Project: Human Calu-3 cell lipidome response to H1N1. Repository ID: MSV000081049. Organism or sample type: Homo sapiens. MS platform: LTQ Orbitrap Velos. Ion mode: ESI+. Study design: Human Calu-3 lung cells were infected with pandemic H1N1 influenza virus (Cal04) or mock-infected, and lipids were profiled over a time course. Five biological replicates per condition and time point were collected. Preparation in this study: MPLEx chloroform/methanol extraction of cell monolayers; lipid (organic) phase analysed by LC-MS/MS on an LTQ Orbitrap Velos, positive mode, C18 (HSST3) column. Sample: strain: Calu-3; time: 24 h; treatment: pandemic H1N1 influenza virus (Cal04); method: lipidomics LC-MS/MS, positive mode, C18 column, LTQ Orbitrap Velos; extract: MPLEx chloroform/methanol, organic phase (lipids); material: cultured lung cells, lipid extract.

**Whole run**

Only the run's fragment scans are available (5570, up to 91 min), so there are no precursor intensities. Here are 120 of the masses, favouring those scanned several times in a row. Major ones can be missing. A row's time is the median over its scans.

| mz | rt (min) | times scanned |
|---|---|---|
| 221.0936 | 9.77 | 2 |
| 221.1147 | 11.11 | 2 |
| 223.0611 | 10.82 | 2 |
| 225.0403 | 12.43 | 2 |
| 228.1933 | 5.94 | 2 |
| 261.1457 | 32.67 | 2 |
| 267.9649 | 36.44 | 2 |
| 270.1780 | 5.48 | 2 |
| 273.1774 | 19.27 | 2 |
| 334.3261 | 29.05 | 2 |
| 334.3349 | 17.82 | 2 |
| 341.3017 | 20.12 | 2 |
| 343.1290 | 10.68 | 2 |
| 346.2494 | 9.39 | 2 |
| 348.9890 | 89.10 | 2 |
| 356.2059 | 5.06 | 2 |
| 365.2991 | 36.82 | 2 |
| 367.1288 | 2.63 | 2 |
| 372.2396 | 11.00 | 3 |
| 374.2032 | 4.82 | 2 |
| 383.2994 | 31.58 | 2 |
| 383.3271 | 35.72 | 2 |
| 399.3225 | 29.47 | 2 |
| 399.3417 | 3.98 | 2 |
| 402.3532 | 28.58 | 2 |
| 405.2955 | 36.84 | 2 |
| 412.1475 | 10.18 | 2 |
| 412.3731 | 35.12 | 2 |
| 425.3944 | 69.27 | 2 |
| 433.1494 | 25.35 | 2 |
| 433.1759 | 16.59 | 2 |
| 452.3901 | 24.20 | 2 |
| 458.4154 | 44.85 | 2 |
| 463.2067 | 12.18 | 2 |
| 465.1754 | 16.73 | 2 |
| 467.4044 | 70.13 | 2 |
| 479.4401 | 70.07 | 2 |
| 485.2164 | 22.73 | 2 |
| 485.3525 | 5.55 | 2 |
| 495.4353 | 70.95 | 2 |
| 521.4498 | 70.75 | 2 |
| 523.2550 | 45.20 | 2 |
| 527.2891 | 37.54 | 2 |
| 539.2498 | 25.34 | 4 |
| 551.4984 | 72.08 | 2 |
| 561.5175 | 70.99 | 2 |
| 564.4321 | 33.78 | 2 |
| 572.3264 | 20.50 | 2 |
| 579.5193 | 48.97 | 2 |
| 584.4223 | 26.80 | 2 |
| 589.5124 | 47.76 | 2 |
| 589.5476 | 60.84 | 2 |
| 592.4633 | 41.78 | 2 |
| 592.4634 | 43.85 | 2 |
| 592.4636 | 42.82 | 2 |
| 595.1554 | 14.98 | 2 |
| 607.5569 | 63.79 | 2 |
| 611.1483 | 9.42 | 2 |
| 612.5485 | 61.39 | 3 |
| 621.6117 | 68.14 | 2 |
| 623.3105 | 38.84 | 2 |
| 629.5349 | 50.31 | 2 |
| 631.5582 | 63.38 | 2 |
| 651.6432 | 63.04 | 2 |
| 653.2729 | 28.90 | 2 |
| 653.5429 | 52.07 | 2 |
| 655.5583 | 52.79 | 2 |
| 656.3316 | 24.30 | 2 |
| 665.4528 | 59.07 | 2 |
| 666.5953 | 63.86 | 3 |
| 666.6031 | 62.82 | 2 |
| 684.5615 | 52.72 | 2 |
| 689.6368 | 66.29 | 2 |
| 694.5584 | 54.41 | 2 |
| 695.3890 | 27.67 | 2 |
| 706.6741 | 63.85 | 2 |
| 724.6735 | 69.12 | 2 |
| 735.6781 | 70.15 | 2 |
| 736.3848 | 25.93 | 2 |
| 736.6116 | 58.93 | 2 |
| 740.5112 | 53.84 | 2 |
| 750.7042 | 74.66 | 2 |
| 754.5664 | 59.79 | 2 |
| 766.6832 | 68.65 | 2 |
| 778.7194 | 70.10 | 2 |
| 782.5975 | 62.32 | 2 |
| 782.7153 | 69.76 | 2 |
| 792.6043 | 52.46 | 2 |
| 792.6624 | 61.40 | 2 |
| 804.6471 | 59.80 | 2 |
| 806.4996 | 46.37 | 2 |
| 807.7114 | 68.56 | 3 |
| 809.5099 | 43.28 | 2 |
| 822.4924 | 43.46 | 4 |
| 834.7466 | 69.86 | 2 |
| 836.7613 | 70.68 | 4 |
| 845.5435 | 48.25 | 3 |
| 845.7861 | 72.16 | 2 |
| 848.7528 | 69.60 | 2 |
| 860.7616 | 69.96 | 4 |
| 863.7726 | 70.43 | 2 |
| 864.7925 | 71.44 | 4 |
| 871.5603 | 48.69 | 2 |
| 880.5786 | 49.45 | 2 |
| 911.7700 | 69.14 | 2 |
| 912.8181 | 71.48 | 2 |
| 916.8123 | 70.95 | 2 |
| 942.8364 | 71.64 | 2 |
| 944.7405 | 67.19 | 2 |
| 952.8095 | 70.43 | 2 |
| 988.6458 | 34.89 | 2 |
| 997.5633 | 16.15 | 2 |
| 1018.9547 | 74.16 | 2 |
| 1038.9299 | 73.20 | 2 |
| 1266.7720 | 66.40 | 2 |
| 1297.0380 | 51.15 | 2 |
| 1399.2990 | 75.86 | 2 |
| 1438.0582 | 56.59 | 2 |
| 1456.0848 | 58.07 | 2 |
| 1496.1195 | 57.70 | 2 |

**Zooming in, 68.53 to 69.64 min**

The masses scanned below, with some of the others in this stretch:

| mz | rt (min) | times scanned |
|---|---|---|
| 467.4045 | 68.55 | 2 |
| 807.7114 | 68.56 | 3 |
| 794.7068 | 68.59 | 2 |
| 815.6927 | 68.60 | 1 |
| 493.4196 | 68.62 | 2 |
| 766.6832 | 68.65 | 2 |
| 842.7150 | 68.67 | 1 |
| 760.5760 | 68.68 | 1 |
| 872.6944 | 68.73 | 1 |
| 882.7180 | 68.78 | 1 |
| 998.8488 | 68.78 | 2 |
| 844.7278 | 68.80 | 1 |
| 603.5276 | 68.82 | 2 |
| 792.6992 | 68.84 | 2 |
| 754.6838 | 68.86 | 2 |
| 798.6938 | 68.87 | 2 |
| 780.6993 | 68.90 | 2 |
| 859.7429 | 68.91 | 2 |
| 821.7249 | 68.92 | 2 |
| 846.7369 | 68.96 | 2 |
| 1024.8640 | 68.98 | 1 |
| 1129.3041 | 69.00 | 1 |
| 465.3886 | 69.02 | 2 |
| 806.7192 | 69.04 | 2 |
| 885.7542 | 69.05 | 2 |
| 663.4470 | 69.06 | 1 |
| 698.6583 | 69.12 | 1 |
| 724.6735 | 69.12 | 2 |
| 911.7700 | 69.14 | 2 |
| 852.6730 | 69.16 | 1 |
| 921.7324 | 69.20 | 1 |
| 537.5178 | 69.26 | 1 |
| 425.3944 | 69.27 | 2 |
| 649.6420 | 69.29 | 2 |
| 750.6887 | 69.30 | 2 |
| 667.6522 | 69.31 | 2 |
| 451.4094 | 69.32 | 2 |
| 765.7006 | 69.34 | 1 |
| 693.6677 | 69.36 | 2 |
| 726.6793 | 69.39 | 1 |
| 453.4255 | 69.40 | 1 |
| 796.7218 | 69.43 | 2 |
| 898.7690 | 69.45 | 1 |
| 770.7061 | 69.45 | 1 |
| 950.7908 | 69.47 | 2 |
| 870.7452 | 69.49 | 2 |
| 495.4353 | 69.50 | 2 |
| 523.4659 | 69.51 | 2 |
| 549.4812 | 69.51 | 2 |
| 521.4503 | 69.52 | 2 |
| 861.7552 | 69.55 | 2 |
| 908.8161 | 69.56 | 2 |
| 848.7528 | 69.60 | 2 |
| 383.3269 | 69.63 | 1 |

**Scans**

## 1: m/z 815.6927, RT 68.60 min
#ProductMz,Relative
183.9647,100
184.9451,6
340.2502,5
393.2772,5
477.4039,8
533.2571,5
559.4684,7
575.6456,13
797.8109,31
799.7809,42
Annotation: Best ion formula, uncertain: C47H96N2O6P+. A better scan would help confirm this. Some main peaks are unassigned, so the spectrum may be mixed.

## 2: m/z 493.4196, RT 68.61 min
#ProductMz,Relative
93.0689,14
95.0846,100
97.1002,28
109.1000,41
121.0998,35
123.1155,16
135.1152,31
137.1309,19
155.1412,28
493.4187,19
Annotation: Composition C31H57O4+; not identified further.
Annotated peaks:
- 493.4187 = precursor
- 155.1412 = C10H19O+
- 137.1309 = C10H17+
- 135.1152 = C10H15+
- 123.1155 = C9H15+
- 121.0998 = C9H13+
- 109.1000 = C8H13+
- 97.1002 = C7H13+
- 95.0846 = C7H11+
- 93.0689 = C7H9+

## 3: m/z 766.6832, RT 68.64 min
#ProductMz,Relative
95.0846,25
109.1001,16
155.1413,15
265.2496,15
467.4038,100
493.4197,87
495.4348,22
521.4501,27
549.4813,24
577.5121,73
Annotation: Lipid: TG 44:1 (C47H88O6, [M+NH4]+).
Annotated peaks:
- 577.5121 = C37H69O4+
- 549.4813 = C35H65O4+
- 521.4501 = C33H61O4+
- 495.4348 = C31H59O4+
- 493.4197 = C31H57O4+
- 467.4038 = C29H55O4+
- 265.2496 = C18H33O+
- 155.1413 = C10H19O+
- 109.1001 = C8H13+
- 95.0846 = C7H11+

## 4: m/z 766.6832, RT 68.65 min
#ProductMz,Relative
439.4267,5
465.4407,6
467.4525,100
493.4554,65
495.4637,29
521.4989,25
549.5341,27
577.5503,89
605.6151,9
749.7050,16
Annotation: Best ion formula, uncertain: C47H92NO6+.

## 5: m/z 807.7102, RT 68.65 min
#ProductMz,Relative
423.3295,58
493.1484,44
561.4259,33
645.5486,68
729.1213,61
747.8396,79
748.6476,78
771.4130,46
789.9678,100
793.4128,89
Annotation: Composition C49H95N2O6+; not identified further. This ion alone may not settle the call. Some main peaks are unassigned, so the spectrum may be mixed.

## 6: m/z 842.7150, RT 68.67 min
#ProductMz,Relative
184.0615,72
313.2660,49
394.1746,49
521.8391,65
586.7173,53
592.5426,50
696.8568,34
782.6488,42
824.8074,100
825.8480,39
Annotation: Best ion formula, uncertain: C53H96NO6+.

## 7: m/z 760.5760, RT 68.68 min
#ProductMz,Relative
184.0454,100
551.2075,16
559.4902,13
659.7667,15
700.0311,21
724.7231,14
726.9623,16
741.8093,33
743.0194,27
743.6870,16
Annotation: Best ion formula, uncertain: C42H83NO8P+. A better scan would help confirm this.

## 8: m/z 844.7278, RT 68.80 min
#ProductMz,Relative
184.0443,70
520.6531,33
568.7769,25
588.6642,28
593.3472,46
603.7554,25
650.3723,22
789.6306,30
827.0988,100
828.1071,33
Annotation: Best ion formula, uncertain: C53H98NO6+. A better scan would help confirm this. Some main peaks are unassigned, so the spectrum may be mixed.

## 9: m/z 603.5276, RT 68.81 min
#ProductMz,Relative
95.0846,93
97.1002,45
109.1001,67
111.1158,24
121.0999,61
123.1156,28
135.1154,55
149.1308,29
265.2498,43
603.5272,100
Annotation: Composition C39H71O4+; not identified further.
Annotated peaks:
- 603.5272 = precursor
- 265.2498 = C18H33O+
- 149.1308 = C11H17+
- 135.1154 = C10H15+
- 123.1156 = C9H15+
- 121.0999 = C9H13+
- 111.1158 = C8H15+
- 109.1001 = C8H13+
- 97.1002 = C7H13+
- 95.0846 = C7H11+

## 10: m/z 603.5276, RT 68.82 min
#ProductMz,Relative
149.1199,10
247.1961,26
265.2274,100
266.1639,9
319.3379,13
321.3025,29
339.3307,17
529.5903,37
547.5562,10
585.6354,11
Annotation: Composition C39H71O4+; not identified further. A better scan would help confirm this. Some main peaks are unassigned, so the spectrum may be mixed.

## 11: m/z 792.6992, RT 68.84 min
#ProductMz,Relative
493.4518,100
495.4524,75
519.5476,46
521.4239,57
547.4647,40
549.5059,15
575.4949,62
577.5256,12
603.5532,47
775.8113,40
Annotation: Best ion formula, uncertain: C49H94NO6+.

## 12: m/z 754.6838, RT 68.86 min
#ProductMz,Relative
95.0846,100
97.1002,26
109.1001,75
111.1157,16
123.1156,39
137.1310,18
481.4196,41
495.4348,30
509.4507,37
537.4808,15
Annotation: [M+NH4]+ of TG 43:0, C46H88O6 (rule-based lipid annotation). Only the total of carbons and double bonds is known.
Annotated peaks:
- 537.4808 = C34H65O4+
- 509.4507 = C32H61O4+
- 495.4348 = C31H59O4+
- 481.4196 = C30H57O4+
- 137.1310 = C10H17+
- 123.1156 = C9H15+
- 111.1157 = C8H15+
- 109.1001 = C8H13+
- 97.1002 = C7H13+
- 95.0846 = C7H11+

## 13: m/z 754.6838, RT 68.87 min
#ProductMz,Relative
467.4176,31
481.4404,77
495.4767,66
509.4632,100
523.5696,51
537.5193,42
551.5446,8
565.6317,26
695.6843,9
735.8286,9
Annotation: Composition C46H92NO6+; not identified further. A better scan would help confirm this.

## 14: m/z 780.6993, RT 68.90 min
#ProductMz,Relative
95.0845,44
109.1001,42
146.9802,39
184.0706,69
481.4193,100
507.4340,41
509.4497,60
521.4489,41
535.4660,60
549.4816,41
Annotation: Level 3: TG 45:1 | C48H90O6 | [M+NH4]+. Sum composition; the individual chains are not resolved.
Annotated peaks:
- 549.4816 = C35H65O4+
- 535.4660 = C34H63O4+
- 509.4497 = C32H61O4+
- 507.4340 = C32H59O4+
- 481.4193 = C30H57O4+
- 109.1001 = C8H13+
- 95.0845 = C7H11+

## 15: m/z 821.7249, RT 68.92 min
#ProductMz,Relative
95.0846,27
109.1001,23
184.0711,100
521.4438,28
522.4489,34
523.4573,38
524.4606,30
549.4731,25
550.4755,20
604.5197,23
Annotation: Small ions: 109.1001 C8H13+, 95.0846 C7H11+.

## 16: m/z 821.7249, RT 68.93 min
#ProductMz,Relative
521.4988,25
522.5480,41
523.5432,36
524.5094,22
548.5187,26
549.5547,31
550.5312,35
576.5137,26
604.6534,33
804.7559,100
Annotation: Best ion formula, uncertain: C50H97N2O6+. This ion alone may not settle the call.

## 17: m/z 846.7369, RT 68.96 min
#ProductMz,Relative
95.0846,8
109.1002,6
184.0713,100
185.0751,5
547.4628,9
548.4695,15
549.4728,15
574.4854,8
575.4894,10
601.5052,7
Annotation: Small ions: 109.1002 C8H13+, 95.0846 C7H11+.

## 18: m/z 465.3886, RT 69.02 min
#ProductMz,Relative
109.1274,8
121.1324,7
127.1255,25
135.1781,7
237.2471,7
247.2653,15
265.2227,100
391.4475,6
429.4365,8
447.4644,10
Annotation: Composition C29H53O4+; not identified further. A better scan would help confirm this. Some main peaks are unassigned, so the spectrum may be mixed.

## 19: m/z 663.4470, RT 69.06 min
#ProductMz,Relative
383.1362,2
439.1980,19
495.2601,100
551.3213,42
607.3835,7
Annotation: Likely Tris(2,4-di-tert-butylphenyl)phosphate, CC(C)(C)c1ccc(OP(=O)(Oc2ccc(C(C)(C)C)cc2C(C)(C)C)Oc2ccc(C(C)(C)C)cc2C(C)(C)C)c(C(C)(C)C)c1 (C42H63O4P, [M+H]+). Class: Organic phosphoric acids and derivatives.
Ranked candidates for C42H63O4P [M+H]+:
- 0.80 Tris(2,4-di-tert-butylphenyl)phosphate, CC(C)(C)c1ccc(OP(=O)(Oc2ccc(C(C)(C)C)cc2C(C)(C)C)Oc2ccc(C(C)(C)C)cc2C(C)(C)C)c(C(C)(C)C)c1
- 0.04 tris(3,5-ditert-butylphenyl) phosphate, CC(C)(C)c1cc(OP(=O)(Oc2cc(C(C)(C)C)cc(C(C)(C)C)c2)Oc2cc(C(C)(C)C)cc(C(C)(C)C)c2)cc(C(C)(C)C)c1
- 0.16 not listed
Annotated peaks:
- 607.3835 = C38H56O4P+
- 551.3213 = C34H48O4P+
- 495.2601 = C30H40O4P+
- 439.1980 = C26H32O4P+

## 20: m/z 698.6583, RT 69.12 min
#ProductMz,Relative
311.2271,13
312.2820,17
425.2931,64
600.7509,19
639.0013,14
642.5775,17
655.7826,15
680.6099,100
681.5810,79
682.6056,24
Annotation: Best ion formula, uncertain: C43H88NO5+. A better scan would help confirm this. Some main peaks are unassigned, so the spectrum may be mixed.

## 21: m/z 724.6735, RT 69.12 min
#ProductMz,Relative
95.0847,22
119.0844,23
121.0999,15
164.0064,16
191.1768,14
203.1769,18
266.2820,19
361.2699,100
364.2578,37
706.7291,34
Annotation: Small ions: 121.0999 C9H13+, 119.0844 C9H11+, 95.0847 C7H11+.

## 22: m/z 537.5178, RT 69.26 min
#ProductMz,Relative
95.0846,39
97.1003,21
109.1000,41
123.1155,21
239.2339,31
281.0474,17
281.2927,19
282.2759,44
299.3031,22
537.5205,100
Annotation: Small ions: 123.1155 C9H15+, 109.1000 C8H13+, 97.1003 C7H13+, 95.0846 C7H11+.

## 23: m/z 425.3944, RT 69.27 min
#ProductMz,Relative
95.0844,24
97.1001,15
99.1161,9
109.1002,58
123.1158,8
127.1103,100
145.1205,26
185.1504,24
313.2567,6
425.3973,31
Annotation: Candidate ion formulas, none certain: C27H53O3+ 0.87. If right, neutral C27H52O3, [M+H]+. Assuming C27H53O3+: fragments: 145.1205 C8H17O2+, 127.1103 C8H15O+, 123.1158 C9H15+, 109.1002 C8H13+, 99.1161 C7H15+, 97.1001 C7H13+, 95.0844 C7H11+.

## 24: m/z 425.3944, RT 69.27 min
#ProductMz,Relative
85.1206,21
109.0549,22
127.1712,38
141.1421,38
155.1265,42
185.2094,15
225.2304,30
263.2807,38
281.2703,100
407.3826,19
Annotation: Neutral losses: H2O to 407.3826.

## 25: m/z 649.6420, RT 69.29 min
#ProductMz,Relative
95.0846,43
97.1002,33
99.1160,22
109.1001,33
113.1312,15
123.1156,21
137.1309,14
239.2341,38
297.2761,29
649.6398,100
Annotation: Candidate ion formulas, none certain: C43H85O3+ 0.64. If right, neutral C43H84O3, [M+H]+. Assuming C43H85O3+: fragment formulas: 297.2761 C19H37O2+, 239.2341 C16H31O+, 137.1309 C10H17+, 123.1156 C9H15+, 113.1312 C8H17+, 109.1001 C8H13+, 99.1160 C7H15+, 97.1002 C7H13+, 95.0846 C7H11+.

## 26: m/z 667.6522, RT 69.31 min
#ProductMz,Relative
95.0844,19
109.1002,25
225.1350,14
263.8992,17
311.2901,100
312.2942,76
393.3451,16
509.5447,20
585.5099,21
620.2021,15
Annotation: Small ions: 109.1002 C8H13+, 95.0844 C7H11+.

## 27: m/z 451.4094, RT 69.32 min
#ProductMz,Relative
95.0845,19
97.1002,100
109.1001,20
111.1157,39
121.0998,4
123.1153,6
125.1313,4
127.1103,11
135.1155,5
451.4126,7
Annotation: Small ions: 127.1103 C8H15O+, 123.1153 C9H15+, 111.1157 C8H15+, 109.1001 C8H13+, 97.1002 C7H13+, 95.0845 C7H11+. Candidate ion formulas, none certain: C29H55O3+ 0.46. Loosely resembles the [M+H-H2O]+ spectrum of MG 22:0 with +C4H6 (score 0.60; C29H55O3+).

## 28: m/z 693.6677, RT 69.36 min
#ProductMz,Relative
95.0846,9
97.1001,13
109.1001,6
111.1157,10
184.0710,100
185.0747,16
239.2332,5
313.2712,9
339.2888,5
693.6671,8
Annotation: Small ions: 111.1157 C8H15+, 109.1001 C8H13+, 97.1001 C7H13+, 95.0846 C7H11+.

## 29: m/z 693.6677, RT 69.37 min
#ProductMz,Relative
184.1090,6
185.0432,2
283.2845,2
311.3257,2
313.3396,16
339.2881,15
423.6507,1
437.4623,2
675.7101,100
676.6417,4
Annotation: Best ion formula, uncertain: C45H89O4+. A better scan would help confirm this. Some main peaks are unassigned, so the spectrum may be mixed.

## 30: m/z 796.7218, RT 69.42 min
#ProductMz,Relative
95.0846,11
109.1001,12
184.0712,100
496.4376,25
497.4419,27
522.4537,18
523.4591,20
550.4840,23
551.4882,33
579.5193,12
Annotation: Small ions: 109.1001 C8H13+, 95.0846 C7H11+.

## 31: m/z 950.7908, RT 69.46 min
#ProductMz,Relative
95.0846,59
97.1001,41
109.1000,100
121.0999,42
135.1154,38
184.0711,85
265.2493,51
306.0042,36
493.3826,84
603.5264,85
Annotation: Small ions: 135.1154 C10H15+, 121.0999 C9H13+, 109.1000 C8H13+, 97.1001 C7H13+, 95.0846 C7H11+.

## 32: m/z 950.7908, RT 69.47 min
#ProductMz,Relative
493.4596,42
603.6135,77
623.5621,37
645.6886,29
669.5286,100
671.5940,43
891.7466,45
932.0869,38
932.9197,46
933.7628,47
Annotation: Best ion formula, uncertain: C57H108NO9+. A better scan would help confirm this.

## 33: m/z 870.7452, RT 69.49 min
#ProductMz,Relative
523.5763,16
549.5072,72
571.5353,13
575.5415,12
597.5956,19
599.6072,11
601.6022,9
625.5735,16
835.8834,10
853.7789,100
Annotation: Best ion formula, uncertain: C55H100NO6+.

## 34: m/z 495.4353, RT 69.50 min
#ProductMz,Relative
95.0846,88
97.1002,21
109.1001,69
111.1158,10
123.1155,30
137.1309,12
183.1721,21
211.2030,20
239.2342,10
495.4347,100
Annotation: Best ion formula, uncertain: C31H59O4+.
Annotated peaks:
- 495.4347 = precursor
- 239.2342 = C16H31O+
- 211.2030 = C14H27O+
- 183.1721 = C12H23O+
- 137.1309 = C10H17+
- 123.1155 = C9H15+
- 111.1158 = C8H15+
- 109.1001 = C8H13+
- 97.1002 = C7H13+
- 95.0846 = C7H11+

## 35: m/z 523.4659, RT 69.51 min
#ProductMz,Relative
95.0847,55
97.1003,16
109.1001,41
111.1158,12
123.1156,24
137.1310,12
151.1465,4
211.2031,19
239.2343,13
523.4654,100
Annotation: Best ion formula, uncertain: C33H63O4+.
Annotated peaks:
- 523.4654 = precursor
- 239.2343 = C16H31O+
- 211.2031 = C14H27O+
- 151.1465 = C11H19+
- 137.1310 = C10H17+
- 123.1156 = C9H15+
- 111.1158 = C8H15+
- 109.1001 = C8H13+
- 97.1003 = C7H13+
- 95.0847 = C7H11+

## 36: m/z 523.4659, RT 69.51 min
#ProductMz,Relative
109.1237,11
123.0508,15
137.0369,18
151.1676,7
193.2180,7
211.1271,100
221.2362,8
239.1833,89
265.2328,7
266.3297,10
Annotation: Composition C33H63O4+; not identified further. A better scan would help confirm this.

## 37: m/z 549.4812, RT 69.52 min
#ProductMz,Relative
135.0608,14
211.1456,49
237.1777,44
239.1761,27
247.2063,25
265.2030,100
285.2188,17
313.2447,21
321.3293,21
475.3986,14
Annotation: Composition C35H65O4+; not identified further. A better scan would help confirm this.

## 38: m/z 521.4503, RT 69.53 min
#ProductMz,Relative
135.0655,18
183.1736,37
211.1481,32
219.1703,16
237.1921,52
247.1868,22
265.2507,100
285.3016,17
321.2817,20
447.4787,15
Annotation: Composition C33H61O4+; not identified further. A better scan would help confirm this.

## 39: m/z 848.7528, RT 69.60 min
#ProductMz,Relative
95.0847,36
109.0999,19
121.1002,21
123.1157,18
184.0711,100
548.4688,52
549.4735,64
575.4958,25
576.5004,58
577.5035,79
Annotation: Small ions: 123.1157 C9H15+, 121.1002 C9H13+, 109.0999 C8H13+, 95.0847 C7H11+.

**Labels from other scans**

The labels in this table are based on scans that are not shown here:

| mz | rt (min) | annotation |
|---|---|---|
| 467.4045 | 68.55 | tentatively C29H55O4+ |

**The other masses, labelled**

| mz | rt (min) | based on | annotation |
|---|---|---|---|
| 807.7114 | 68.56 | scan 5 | probably C49H95N2O6+ (the spectrum may be mixed) |
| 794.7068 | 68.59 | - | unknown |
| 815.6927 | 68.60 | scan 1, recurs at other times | tentatively C47H96N2O6P+ (the spectrum may be mixed) (perhaps background, or a peak's tail) |
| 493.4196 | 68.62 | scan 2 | C31H57O4+ |
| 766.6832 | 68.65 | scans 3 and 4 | TG 44:1, C47H88O6 [M+NH4]+ |
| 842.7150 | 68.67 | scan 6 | tentatively C53H96NO6+ |
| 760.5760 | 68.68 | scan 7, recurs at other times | tentatively C42H83NO8P+ (perhaps background, or a peak's tail) |
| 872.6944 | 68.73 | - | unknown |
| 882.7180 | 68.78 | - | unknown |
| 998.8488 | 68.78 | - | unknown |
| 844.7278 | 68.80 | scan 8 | tentatively C53H98NO6+ (the spectrum may be mixed) |
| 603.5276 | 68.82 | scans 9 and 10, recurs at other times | C39H71O4+ (perhaps background, or a peak's tail) |
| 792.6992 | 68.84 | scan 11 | tentatively C49H94NO6+ |
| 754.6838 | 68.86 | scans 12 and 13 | TG 43:0, C46H88O6 [M+NH4]+ |
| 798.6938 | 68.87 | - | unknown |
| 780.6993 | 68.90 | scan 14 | TG 45:1, C48H90O6 [M+NH4]+ |
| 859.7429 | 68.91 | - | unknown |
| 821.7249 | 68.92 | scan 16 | tentatively C50H97N2O6+ |
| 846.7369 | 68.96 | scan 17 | unknown |
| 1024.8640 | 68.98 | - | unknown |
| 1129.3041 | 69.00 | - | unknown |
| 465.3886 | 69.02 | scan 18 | probably C29H53O4+ (the spectrum may be mixed) |
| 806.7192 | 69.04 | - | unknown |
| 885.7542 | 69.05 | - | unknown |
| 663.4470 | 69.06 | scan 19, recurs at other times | likely Tris(2,4-di-tert-butylphenyl)phosphate, C42H63O4P [M+H]+, usually a lab contaminant (perhaps background, or a peak's tail) |
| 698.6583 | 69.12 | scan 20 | tentatively C43H88NO5+ (the spectrum may be mixed) |
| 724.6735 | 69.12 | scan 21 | unknown |
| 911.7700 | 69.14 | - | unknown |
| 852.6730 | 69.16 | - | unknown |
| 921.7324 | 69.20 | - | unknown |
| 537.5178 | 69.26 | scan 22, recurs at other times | unknown (perhaps background, or a peak's tail) |
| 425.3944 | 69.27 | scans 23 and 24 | unknown |
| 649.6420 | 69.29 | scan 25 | unknown |
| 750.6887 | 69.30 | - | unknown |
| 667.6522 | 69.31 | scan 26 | unknown |
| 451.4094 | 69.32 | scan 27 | unknown |
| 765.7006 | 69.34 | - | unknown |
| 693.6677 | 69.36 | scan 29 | tentatively C45H89O4+ (the spectrum may be mixed) |
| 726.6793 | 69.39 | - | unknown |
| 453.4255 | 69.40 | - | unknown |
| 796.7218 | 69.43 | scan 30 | unknown |
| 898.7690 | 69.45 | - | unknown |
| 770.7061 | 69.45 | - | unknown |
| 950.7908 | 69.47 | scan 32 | tentatively C57H108NO9+ |
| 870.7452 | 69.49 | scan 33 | tentatively C55H100NO6+ |
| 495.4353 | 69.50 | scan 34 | tentatively C31H59O4+ |
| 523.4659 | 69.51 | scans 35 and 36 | tentatively C33H63O4+ |
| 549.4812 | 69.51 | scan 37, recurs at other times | probably C35H65O4+ (perhaps background, or a peak's tail) |
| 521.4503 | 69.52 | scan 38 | probably C33H61O4+ |
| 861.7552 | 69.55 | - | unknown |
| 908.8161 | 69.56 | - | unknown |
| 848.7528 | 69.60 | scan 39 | unknown |
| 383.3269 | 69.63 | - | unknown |